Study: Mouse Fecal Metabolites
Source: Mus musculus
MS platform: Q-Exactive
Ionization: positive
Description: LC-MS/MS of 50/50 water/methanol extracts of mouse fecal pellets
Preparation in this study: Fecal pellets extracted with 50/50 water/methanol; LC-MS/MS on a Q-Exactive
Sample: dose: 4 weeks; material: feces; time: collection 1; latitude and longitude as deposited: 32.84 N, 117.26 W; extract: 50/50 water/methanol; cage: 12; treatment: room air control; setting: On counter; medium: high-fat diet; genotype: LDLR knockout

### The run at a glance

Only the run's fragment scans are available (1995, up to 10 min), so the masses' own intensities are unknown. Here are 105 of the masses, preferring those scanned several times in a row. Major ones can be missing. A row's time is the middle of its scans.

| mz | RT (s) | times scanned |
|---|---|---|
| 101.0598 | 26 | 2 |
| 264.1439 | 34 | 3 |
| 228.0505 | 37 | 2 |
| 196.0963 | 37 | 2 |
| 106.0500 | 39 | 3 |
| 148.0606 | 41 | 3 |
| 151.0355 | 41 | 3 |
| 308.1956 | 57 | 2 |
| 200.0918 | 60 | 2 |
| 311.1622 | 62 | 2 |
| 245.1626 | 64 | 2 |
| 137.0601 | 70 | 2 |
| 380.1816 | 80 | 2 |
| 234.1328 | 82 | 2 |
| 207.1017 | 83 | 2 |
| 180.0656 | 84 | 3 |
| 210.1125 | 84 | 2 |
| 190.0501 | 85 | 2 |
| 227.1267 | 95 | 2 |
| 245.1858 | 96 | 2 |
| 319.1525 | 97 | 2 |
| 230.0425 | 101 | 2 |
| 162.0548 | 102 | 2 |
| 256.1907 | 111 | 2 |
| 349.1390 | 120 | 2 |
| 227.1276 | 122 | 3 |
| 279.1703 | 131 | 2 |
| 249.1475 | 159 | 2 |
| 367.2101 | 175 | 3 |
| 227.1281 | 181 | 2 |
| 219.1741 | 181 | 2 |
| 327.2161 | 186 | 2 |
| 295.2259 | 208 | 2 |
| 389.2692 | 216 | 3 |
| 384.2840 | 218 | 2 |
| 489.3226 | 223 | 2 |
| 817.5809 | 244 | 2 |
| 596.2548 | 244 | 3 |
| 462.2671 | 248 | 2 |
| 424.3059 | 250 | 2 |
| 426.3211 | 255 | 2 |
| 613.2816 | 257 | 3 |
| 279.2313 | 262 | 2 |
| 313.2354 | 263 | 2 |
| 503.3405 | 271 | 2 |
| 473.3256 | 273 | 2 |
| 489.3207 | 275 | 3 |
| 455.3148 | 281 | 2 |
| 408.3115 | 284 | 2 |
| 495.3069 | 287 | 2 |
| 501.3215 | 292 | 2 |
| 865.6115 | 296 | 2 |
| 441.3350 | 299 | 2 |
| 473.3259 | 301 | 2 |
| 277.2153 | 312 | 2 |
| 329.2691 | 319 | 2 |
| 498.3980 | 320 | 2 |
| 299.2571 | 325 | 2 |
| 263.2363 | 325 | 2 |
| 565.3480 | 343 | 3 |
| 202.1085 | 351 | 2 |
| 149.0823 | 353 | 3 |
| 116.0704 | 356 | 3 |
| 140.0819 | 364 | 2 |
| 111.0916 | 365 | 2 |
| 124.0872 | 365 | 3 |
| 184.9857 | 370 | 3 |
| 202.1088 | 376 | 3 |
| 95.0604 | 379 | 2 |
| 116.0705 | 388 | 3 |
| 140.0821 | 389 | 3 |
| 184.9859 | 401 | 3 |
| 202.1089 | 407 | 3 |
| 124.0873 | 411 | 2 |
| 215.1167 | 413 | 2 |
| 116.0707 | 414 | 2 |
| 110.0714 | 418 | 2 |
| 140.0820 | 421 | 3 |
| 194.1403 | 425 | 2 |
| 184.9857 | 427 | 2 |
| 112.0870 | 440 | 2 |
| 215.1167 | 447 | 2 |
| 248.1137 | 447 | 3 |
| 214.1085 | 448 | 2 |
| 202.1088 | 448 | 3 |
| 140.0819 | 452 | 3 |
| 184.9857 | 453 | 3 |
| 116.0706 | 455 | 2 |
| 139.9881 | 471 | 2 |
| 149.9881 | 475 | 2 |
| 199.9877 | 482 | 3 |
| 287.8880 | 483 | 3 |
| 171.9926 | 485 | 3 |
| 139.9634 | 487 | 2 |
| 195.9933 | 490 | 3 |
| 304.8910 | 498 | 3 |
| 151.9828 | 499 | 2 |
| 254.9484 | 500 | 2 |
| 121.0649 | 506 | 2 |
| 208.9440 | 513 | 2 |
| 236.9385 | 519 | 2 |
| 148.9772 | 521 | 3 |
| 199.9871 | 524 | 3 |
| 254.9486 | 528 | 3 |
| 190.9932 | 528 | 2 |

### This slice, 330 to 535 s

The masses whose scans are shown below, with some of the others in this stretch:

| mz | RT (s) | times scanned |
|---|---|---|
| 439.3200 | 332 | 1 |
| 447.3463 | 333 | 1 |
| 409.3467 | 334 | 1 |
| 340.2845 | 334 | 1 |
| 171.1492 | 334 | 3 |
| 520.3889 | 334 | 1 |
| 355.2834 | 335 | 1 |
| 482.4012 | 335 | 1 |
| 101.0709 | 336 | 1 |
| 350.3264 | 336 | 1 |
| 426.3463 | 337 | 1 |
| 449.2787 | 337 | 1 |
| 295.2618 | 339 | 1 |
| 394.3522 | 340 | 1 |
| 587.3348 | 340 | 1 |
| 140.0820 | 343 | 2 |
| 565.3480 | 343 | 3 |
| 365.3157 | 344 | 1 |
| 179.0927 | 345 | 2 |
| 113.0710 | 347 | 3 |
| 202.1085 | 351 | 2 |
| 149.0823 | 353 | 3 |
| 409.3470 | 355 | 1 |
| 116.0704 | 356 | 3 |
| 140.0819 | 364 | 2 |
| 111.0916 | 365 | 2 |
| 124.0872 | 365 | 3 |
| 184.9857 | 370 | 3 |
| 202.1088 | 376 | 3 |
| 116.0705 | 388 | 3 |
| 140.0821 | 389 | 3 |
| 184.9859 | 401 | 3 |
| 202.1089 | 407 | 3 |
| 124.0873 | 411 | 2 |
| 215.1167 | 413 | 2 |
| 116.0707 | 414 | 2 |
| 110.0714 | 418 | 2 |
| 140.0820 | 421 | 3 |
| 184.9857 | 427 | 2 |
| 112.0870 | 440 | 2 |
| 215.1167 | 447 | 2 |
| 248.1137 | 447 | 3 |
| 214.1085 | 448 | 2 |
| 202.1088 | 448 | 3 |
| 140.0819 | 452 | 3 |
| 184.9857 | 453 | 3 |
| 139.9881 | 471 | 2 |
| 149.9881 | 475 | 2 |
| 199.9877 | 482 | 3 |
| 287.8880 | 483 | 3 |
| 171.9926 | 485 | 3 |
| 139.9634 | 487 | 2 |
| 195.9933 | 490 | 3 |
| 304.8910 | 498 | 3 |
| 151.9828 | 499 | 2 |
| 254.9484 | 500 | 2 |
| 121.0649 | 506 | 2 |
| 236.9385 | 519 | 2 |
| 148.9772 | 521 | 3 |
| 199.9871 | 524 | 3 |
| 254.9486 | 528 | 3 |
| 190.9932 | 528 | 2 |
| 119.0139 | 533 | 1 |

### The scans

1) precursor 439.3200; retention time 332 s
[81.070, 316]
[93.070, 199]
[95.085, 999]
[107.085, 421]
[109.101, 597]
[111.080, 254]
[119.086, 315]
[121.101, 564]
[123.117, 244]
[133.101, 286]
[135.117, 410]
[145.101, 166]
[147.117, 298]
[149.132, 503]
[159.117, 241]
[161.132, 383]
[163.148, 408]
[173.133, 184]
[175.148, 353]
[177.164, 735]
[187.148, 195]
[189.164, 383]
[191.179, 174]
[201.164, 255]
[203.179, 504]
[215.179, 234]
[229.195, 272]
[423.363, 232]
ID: The ion is C29H43O3+. Confidence 1.00.
Assigned peaks: 81.070 C6H9+; 93.070 C7H9+; 95.085 C7H11+; 107.085 C8H11+; 109.101 C8H13+; 111.080 C7H11O+; 119.086 C9H11+; 121.101 C9H13+; 123.117 C9H15+; 133.101 C10H13+; 135.117 C10H15+; 145.101 C11H13+; 147.117 C11H15+; 149.132 C11H17+; 159.117 C12H15+; 161.132 C12H17+; 163.148 C12H19+; 173.133 C13H17+; 175.148 C13H19+; 177.164 C13H21+; 187.148 C14H19+; 189.164 C14H21+; 191.179 C14H23+; 201.164 C15H21+; 203.179 C15H23+; 215.179 C16H23+; 229.195 C17H25+

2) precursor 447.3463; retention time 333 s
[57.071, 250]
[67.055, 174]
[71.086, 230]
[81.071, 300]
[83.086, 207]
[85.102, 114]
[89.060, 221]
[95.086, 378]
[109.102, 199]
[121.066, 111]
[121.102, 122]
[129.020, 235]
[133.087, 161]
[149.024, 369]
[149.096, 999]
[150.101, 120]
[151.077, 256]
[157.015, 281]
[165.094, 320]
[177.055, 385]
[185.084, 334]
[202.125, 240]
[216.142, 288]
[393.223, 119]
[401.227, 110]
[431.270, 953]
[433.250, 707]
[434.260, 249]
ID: Ion formula probably C28H47O4+. A better scan would help confirm this. Some main peaks are unassigned, so the spectrum may be mixed.

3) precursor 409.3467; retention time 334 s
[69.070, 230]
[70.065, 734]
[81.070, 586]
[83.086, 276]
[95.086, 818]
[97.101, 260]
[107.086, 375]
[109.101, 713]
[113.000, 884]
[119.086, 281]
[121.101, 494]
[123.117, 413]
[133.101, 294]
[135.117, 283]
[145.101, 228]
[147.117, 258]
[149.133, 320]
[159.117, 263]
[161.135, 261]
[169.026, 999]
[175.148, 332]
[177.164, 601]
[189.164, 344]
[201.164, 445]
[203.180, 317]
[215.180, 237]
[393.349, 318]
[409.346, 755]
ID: Small ions: 159.117 C12H15+, 149.133 C11H17+, 147.117 C11H15+, 145.101 C11H13+, 135.117 C10H15+, 133.101 C10H13+, 123.117 C9H15+, 121.101 C9H13+, 119.086 C9H11+, 109.101 C8H13+, 107.086 C8H11+, 97.101 C7H13+, 95.086 C7H11+, 83.086 C6H11+, 81.070 C6H9+, 70.065 C4H8N+, 69.070 C5H9+. No confident formula. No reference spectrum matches.

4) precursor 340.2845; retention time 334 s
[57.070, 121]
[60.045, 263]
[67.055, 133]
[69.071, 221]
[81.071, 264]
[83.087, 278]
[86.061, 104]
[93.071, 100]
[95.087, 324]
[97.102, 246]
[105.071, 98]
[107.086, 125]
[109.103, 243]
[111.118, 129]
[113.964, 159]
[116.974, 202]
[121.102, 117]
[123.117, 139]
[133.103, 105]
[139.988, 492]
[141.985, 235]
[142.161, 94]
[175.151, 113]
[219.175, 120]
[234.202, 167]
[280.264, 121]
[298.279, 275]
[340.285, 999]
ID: The ion is C20H38NO3+.

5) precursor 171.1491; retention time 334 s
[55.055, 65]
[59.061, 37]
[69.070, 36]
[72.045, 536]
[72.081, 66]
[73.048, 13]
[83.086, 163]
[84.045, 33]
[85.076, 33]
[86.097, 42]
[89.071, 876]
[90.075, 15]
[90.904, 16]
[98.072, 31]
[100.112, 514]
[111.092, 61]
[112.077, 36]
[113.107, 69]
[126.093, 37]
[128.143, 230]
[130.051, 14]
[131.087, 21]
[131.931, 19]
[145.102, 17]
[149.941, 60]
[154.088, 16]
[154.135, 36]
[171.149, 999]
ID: Likely formula C9H18N2O ([M+H]+, ion C9H19N2O+). Confidence 0.75.
Assigned peaks: 55.055 C4H7+ (C5H12N2O lost); 59.061 C2H7N2+ (C7H12O lost); 69.070 C5H9+ (C4H10N2O lost); 72.045 C3H6NO+ (C6H13N lost); 72.081 C4H10N+ (C5H9NO lost); 83.086 C6H11+ (C3H8N2O lost); 86.097 C5H12N+ (C4H7NO lost); 89.071 C3H9N2O+ (C6H10 lost); 100.112 C6H14N+ (C3H5NO lost); 111.092 C6H11N2+ (C3H8O lost); 112.077 C6H10NO+ (C3H9N lost); 113.107 C6H13N2+ (C3H6O lost); 128.143 C8H18N+ (HNCO lost); 171.149 C9H19N2O+ (precursor)

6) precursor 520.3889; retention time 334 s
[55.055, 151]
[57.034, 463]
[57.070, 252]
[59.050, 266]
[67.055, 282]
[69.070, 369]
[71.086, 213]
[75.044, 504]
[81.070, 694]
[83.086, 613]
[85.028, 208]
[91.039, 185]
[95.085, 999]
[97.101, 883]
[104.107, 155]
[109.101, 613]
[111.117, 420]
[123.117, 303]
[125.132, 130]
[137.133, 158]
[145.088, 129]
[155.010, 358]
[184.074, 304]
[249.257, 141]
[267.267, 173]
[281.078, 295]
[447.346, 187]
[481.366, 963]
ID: Small ions: 137.133 C10H17+, 125.132 C9H17+, 123.117 C9H15+, 111.117 C8H15+, 109.101 C8H13+, 104.107 C5H14NO+, 97.101 C7H13+, 95.085 C7H11+, 91.039 C3H7O3+, 85.028 C4H5O2+, 83.086 C6H11+, 81.070 C6H9+, 75.044 C3H7O2+, 71.086 C5H11+, 69.070 C5H9+, 67.055 C5H7+, 59.050 C3H7O+, 57.070 C4H9+, 57.034 C3H5O+, 55.055 C4H7+. No confident formula. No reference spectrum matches.

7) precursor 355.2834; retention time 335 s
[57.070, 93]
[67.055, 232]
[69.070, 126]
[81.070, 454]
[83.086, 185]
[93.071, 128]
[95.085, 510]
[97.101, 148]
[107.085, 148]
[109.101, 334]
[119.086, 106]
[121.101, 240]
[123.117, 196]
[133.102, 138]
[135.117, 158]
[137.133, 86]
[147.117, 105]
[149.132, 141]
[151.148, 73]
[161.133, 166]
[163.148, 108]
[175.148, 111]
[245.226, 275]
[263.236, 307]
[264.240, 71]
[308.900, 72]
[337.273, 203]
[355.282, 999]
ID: The ion is C21H39O4+. A better scan would help confirm this. Confidence 0.93.
Assigned peaks: 57.070 C4H9+; 67.055 C5H7+; 69.070 C5H9+; 81.070 C6H9+; 83.086 C6H11+; 93.071 C7H9+; 95.085 C7H11+; 97.101 C7H13+; 107.085 C8H11+; 109.101 C8H13+; 119.086 C9H11+; 121.101 C9H13+; 123.117 C9H15+; 133.102 C10H13+; 135.117 C10H15+; 137.133 C10H17+; 147.117 C11H15+; 149.132 C11H17+; 151.148 C11H19+; 161.133 C12H17+; 163.148 C12H19+ (C9H20O4 lost); 175.148 C13H19+; 245.226 C18H29+; 263.236 C18H31O+ (C3H8O3 lost); 337.273 C21H37O3+ (H2O lost); 355.282 C21H39O4+ (precursor)

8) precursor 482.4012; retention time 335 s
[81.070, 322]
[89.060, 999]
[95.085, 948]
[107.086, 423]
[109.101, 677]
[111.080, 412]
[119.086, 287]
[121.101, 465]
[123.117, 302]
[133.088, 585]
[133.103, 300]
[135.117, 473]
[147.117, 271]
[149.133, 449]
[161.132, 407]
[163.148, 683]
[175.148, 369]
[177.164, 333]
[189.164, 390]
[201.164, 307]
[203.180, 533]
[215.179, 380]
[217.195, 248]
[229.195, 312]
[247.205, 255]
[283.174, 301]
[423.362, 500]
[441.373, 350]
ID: Ion formula probably C25H56NO7+. A better scan would help confirm this. Confidence 0.87.
Assigned peaks: 81.070 C6H9+; 95.085 C7H11+; 107.086 C8H11+; 109.101 C8H13+; 111.080 C7H11O+; 119.086 C9H11+; 121.101 C9H13+; 123.117 C9H15+; 135.117 C10H15+; 147.117 C11H15+; 149.133 C11H17+; 161.132 C12H17+; 163.148 C12H19+; 175.148 C13H19+; 177.164 C13H21+; 189.164 C14H21+; 201.164 C15H21+; 203.180 C15H23+; 215.179 C16H23+; 217.195 C16H25+; 229.195 C17H25+; 247.205 C17H27O+; 283.174 C12H27O7+ (C13H29N lost)

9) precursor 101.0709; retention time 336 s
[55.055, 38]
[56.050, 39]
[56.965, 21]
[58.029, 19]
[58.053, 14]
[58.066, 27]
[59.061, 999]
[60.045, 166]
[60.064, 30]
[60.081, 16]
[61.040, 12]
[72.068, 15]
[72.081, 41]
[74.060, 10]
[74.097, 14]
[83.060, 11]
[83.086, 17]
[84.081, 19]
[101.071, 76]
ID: Likely formula C4H8N2O ([M+H]+, ion C4H9N2O+). Confidence 0.80.
Assigned peaks: 59.061 C2H7N2+ (C2H2O lost); 60.045 C2H6NO+ (C2H3N lost); 101.071 C4H9N2O+ (precursor)

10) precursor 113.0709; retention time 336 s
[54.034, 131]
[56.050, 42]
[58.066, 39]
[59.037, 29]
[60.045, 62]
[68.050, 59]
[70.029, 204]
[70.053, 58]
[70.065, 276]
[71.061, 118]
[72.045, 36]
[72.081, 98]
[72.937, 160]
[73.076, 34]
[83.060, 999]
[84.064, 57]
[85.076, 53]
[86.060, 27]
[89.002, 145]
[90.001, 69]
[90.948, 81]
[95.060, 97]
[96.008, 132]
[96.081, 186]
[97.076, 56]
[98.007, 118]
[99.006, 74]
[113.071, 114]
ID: Likely formula C5H8N2O ([M+H]+, ion C5H9N2O+). Confidence 0.77.
Assigned peaks: 54.034 C3H4N+ (C2H5NO lost); 56.050 C3H6N+ (C2H3NO lost); 60.045 C2H6NO+ (C3H3N lost); 68.050 C4H6N+ (CH3NO lost); 70.029 C3H4NO+ (C2H5N lost); 70.065 C4H8N+ (HNCO lost); 71.061 C3H7N2+ (C2H2O lost); 83.060 C4H7N2+ (CH2O lost); 85.076 C4H9N2+ (CO lost); 95.060 C5H7N2+ (H2O lost); 113.071 C5H9N2O+ (precursor)

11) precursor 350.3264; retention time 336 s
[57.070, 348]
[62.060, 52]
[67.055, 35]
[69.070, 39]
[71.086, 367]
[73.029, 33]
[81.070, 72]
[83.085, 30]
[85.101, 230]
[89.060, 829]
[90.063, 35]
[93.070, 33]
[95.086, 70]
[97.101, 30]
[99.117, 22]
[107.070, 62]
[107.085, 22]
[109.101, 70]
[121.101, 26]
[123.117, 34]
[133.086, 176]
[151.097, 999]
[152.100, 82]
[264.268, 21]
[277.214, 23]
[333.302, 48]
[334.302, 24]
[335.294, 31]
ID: [M+NH4]+ of C19H40O4; a weak lead is 2-[2-(2-tridecoxyethoxy)ethoxy]ethanol, CCCCCCCCCCCCCOCCOCCOCCO or something close to it. Confidence 0.57. Class: Organooxygen compounds.
Assigned peaks: 57.070 C4H9+; 71.086 C5H11+; 81.070 C6H9+; 85.101 C6H13+; 95.086 C7H11+; 107.070 C4H11O3+; 109.101 C8H13+; 151.097 C6H15O4+ (C13H29N lost); 333.302 C19H41O4+ (NH3 lost)

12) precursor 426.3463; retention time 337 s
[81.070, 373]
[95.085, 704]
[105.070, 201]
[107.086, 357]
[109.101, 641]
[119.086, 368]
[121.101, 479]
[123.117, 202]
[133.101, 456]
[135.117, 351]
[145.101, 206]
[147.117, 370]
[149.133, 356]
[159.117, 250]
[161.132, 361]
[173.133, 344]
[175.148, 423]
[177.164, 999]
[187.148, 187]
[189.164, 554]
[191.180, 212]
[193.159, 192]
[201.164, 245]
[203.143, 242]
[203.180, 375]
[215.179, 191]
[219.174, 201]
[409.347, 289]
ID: Ion formula probably C29H45O2+. What was isolated is the M+1 isotope of that ion. Confidence 0.65.

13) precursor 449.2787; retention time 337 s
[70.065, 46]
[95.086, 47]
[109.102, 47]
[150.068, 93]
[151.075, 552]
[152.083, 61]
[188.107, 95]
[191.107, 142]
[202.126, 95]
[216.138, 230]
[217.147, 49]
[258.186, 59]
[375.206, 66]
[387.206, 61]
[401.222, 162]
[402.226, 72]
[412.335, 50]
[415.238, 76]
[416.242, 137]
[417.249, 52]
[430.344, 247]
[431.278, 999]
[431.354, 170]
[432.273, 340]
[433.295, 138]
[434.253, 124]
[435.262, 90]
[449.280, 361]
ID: Ion formula probably C28H37N2O3+. A better scan would help confirm this. Some main peaks are unassigned, so the spectrum may be mixed.

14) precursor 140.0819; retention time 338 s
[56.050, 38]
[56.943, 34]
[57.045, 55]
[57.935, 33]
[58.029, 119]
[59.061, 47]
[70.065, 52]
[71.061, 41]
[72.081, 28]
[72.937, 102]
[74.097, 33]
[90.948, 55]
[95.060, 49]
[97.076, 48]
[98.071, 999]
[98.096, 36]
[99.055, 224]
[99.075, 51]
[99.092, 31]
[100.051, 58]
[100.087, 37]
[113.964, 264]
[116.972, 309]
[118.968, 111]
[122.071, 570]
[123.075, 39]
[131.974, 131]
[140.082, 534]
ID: Likely formula C6H9N3O ([M+H]+, ion C6H10N3O+). Confidence 0.84.
Assigned peaks: 57.045 C2H5N2+ (C4H5NO lost); 58.029 C2H4NO+ (C4H6N2 lost); 59.061 C2H7N2+ (C4H3NO lost); 70.065 C4H8N+ (C2H2N2O lost); 71.061 C3H7N2+ (C3H3NO lost); 95.060 C5H7N2+ (CH3NO lost); 97.076 C5H9N2+ (HNCO lost); 98.071 C4H8N3+ (C2H2O lost); 99.055 C4H7N2O+ (C2H3N lost); 100.051 C3H6N3O+ (C3H4 lost); 122.071 C6H8N3+ (H2O lost); 140.082 C6H10N3O+ (precursor)

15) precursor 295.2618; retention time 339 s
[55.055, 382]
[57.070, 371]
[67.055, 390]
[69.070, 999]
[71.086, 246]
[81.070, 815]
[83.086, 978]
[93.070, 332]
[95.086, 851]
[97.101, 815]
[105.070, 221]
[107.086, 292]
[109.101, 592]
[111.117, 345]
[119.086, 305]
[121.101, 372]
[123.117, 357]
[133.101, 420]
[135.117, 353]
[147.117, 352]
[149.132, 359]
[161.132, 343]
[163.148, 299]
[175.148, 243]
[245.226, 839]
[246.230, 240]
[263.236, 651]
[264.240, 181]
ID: A weak lead: FA 18:1;O methyl ester, C19H36O3, [M+H-H2O]+. Confidence 0.66.
Assigned peaks: 55.055 C4H7+; 57.070 C4H9+; 67.055 C5H7+; 69.070 C5H9+; 71.086 C5H11+; 81.070 C6H9+; 83.086 C6H11+; 93.070 C7H9+; 95.086 C7H11+; 97.101 C7H13+ (C12H22O2 lost); 105.070 C8H9+; 107.086 C8H11+ (C11H24O2 lost); 109.101 C8H13+ (C11H22O2 lost); 111.117 C8H15+ (C11H20O2 lost); 119.086 C9H11+; 121.101 C9H13+ (C10H22O2 lost); 123.117 C9H15+ (C10H20O2 lost); 133.101 C10H13+; 135.117 C10H15+ (C9H20O2 lost); 147.117 C11H15+; 149.132 C11H17+ (C8H18O2 lost); 161.132 C12H17+; 163.148 C12H19+ (C7H16O2 lost); 245.226 C18H29+; 263.236 C18H31O+ (CH4O lost)

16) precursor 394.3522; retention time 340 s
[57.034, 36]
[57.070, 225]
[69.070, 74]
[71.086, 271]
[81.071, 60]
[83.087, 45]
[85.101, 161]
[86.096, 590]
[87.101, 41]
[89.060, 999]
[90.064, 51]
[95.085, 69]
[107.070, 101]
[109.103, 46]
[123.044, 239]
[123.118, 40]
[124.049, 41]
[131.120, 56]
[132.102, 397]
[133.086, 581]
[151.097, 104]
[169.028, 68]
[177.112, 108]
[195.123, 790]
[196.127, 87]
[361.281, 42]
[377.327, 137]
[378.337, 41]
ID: Ion formula probably C21H48NO5+. Confidence 0.60.
Assigned peaks: 57.070 C4H9+; 69.070 C5H9+; 71.086 C5H11+; 81.071 C6H9+; 83.087 C6H11+; 85.101 C6H13+; 95.085 C7H11+; 107.070 C4H11O3+; 109.103 C8H13+; 123.118 C9H15+; 151.097 C6H15O4+; 195.123 C8H19O5+ (C13H29N lost); 377.327 C21H45O5+ (NH3 lost)

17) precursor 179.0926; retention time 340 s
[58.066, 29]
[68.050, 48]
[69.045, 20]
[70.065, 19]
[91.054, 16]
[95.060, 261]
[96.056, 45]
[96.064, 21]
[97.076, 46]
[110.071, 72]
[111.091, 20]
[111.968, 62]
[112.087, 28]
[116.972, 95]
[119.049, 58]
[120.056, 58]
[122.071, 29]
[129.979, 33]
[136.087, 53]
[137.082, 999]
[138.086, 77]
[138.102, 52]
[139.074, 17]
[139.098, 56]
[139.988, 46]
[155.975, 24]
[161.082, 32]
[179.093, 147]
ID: Likely formula C8H10N4O ([M+H]+, ion C8H11N4O+). Confidence 0.84.
Assigned peaks: 68.050 C4H6N+ (C4H5N3O lost); 95.060 C5H7N2+ (C3H4N2O lost); 96.056 C4H6N3+ (C4H5NO lost); 97.076 C5H9N2+ (C3H2N2O lost); 110.071 C5H8N3+ (C3H3NO lost); 120.056 C6H6N3+ (C2H5NO lost); 136.087 C7H10N3+ (HNCO lost); 137.082 C6H9N4+ (C2H2O lost); 179.093 C8H11N4O+ (precursor)

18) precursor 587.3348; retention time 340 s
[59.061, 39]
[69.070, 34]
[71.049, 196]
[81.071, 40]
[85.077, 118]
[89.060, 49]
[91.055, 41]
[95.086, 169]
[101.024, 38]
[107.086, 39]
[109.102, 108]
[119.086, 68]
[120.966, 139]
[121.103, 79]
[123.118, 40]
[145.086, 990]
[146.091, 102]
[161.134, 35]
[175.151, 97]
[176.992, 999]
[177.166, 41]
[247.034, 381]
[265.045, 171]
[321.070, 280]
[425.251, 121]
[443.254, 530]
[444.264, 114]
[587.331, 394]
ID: Ion formula probably C28H53NaO9P+.
Assigned peaks: 71.049 C4H7O+; 81.071 C6H9+; 89.060 C4H9O2+; 91.055 C7H7+; 95.086 C7H11+; 109.102 C8H13+; 119.086 C9H11+; 145.086 C7H13O3+; 176.992 C3H7NaO5P+; 247.034 C7H13NaO6P+; 265.045 C7H15NaO7P+; 587.331 C28H53NaO9P+ (precursor)

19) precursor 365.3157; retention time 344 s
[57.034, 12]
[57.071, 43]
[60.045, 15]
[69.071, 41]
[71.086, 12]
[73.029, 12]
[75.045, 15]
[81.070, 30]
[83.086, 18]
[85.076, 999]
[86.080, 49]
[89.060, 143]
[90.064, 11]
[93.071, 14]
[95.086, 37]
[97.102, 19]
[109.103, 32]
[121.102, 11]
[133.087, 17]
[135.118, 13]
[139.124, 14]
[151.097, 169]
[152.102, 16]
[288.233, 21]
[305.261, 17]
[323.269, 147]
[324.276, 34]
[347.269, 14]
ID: The ion is C22H41N2O2+. Confidence 0.98.
Assigned peaks: 57.071 C4H9+; 69.071 C5H9+; 85.076 C4H9N2+; 323.269 C19H35N2O2+ (C3H6 lost)

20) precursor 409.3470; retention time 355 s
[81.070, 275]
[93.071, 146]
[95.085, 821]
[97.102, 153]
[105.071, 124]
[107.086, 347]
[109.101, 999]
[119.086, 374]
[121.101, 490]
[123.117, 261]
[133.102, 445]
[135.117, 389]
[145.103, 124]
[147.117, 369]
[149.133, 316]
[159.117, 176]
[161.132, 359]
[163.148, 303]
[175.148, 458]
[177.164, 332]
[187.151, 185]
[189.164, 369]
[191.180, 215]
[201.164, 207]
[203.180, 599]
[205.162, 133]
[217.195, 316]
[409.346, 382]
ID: The ion is C29H45O+. Confidence 0.99.
Assigned peaks: 81.070 C6H9+; 93.071 C7H9+; 95.085 C7H11+; 97.102 C7H13+; 105.071 C8H9+; 107.086 C8H11+; 109.101 C8H13+; 119.086 C9H11+; 121.101 C9H13+; 123.117 C9H15+; 133.102 C10H13+; 135.117 C10H15+; 147.117 C11H15+; 149.133 C11H17+; 159.117 C12H15+; 161.132 C12H17+; 163.148 C12H19+; 175.148 C13H19+; 177.164 C13H21+; 189.164 C14H21+; 191.180 C14H23+; 201.164 C15H21+; 203.180 C15H23+; 217.195 C16H25+ (C13H20O lost); 409.346 C29H45O+ (precursor)
Possible structures for C29H44O [M+H]+ (probability): 24-Norursa-3,12-dien-11-one, CC1=CCCC2(C)C1CCC1(C)C2C(=O)C=C2C3C(C)C(C)CCC3(C)CCC21C, p=16%; CC1(C)CCC2=C(C1)C1=CCC3C4(C)CCC(=O)C(C)(C)C4CCC3(C)C1(C)CC2 (in silico), p=3%; not listed, p=81%

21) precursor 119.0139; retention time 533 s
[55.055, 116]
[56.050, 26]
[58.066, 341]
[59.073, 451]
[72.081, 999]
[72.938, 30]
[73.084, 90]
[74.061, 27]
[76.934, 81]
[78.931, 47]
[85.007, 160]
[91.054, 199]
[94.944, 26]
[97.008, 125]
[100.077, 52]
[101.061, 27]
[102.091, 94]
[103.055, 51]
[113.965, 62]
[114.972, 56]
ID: No confident formula. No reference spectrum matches.

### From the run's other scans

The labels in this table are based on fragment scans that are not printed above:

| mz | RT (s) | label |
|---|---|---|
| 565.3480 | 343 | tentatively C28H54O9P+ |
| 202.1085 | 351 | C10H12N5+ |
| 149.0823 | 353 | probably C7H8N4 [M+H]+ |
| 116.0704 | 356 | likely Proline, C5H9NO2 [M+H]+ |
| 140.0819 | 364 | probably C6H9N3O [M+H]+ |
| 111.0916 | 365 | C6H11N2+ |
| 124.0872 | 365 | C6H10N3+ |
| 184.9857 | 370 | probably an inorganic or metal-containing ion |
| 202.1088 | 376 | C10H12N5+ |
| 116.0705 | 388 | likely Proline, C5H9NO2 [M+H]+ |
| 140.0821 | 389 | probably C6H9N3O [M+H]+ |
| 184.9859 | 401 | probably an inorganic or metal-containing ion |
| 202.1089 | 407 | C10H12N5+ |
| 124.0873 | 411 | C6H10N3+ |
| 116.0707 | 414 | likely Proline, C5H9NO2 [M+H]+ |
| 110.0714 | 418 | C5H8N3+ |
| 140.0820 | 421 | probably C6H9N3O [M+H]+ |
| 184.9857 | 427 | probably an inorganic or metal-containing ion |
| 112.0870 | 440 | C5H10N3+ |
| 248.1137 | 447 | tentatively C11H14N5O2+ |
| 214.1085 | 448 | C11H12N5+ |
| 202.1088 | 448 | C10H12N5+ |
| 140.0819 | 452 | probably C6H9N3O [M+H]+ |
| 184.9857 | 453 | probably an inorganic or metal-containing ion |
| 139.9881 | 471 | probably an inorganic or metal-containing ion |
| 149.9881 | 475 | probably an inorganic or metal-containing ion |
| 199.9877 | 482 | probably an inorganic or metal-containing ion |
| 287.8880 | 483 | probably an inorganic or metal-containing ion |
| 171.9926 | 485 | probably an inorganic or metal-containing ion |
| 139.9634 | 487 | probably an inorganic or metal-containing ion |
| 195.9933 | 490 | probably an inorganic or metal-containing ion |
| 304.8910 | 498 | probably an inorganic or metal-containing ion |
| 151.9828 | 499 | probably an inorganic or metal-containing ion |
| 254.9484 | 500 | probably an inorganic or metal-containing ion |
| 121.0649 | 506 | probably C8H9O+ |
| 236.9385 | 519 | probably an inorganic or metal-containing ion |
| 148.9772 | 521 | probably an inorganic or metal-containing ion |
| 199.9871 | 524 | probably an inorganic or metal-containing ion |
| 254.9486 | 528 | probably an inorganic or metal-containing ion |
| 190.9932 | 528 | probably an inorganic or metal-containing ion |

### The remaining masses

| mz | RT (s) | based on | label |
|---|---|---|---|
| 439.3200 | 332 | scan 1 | C29H43O3+ |
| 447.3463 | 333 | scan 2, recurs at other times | tentatively C28H47O4+ (the spectrum may be mixed) (perhaps background, or a peak's tail) |
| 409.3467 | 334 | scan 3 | no label |
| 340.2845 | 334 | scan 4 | probably C20H38NO3+ |
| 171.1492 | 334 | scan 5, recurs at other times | probably C9H18N2O [M+H]+ (perhaps background, or a peak's tail) |
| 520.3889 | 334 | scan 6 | no label |
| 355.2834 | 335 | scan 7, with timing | probably C21H39O4+, though it may just be [M+Na]+ of the molecule that gives 350.3264 (tentatively 2-[2-(2-tridecoxyethoxy)ethoxy]ethanol or an isomer), usually a lab contaminant |
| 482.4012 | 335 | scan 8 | tentatively C25H56NO7+ |
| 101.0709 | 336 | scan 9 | probably C4H8N2O [M+H]+ |
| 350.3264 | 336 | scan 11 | tentatively 2-[2-(2-tridecoxyethoxy)ethoxy]ethanol or an isomer, C19H40O4 [M+NH4]+, usually a lab contaminant |
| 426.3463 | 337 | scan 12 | perhaps an isotope peak of C29H45O2+ |
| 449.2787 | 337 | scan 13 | tentatively C28H37N2O3+ (the spectrum may be mixed) |
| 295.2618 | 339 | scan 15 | tentatively FA 18:1;O methyl ester, C19H36O3 [M+H-H2O]+ |
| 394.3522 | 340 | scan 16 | tentatively C21H48NO5+ |
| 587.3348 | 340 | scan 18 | tentatively C28H53NaO9P+ |
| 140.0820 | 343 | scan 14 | probably C6H9N3O [M+H]+ |
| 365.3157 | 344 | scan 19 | C22H41N2O2+ |
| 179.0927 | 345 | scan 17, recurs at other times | probably C8H10N4O [M+H]+ (perhaps background, or a peak's tail) |
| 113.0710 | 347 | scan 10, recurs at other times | probably C5H8N2O [M+H]+ (perhaps background, or a peak's tail) |
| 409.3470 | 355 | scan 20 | C29H45O+ |
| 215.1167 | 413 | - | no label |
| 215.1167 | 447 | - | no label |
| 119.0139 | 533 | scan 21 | no label |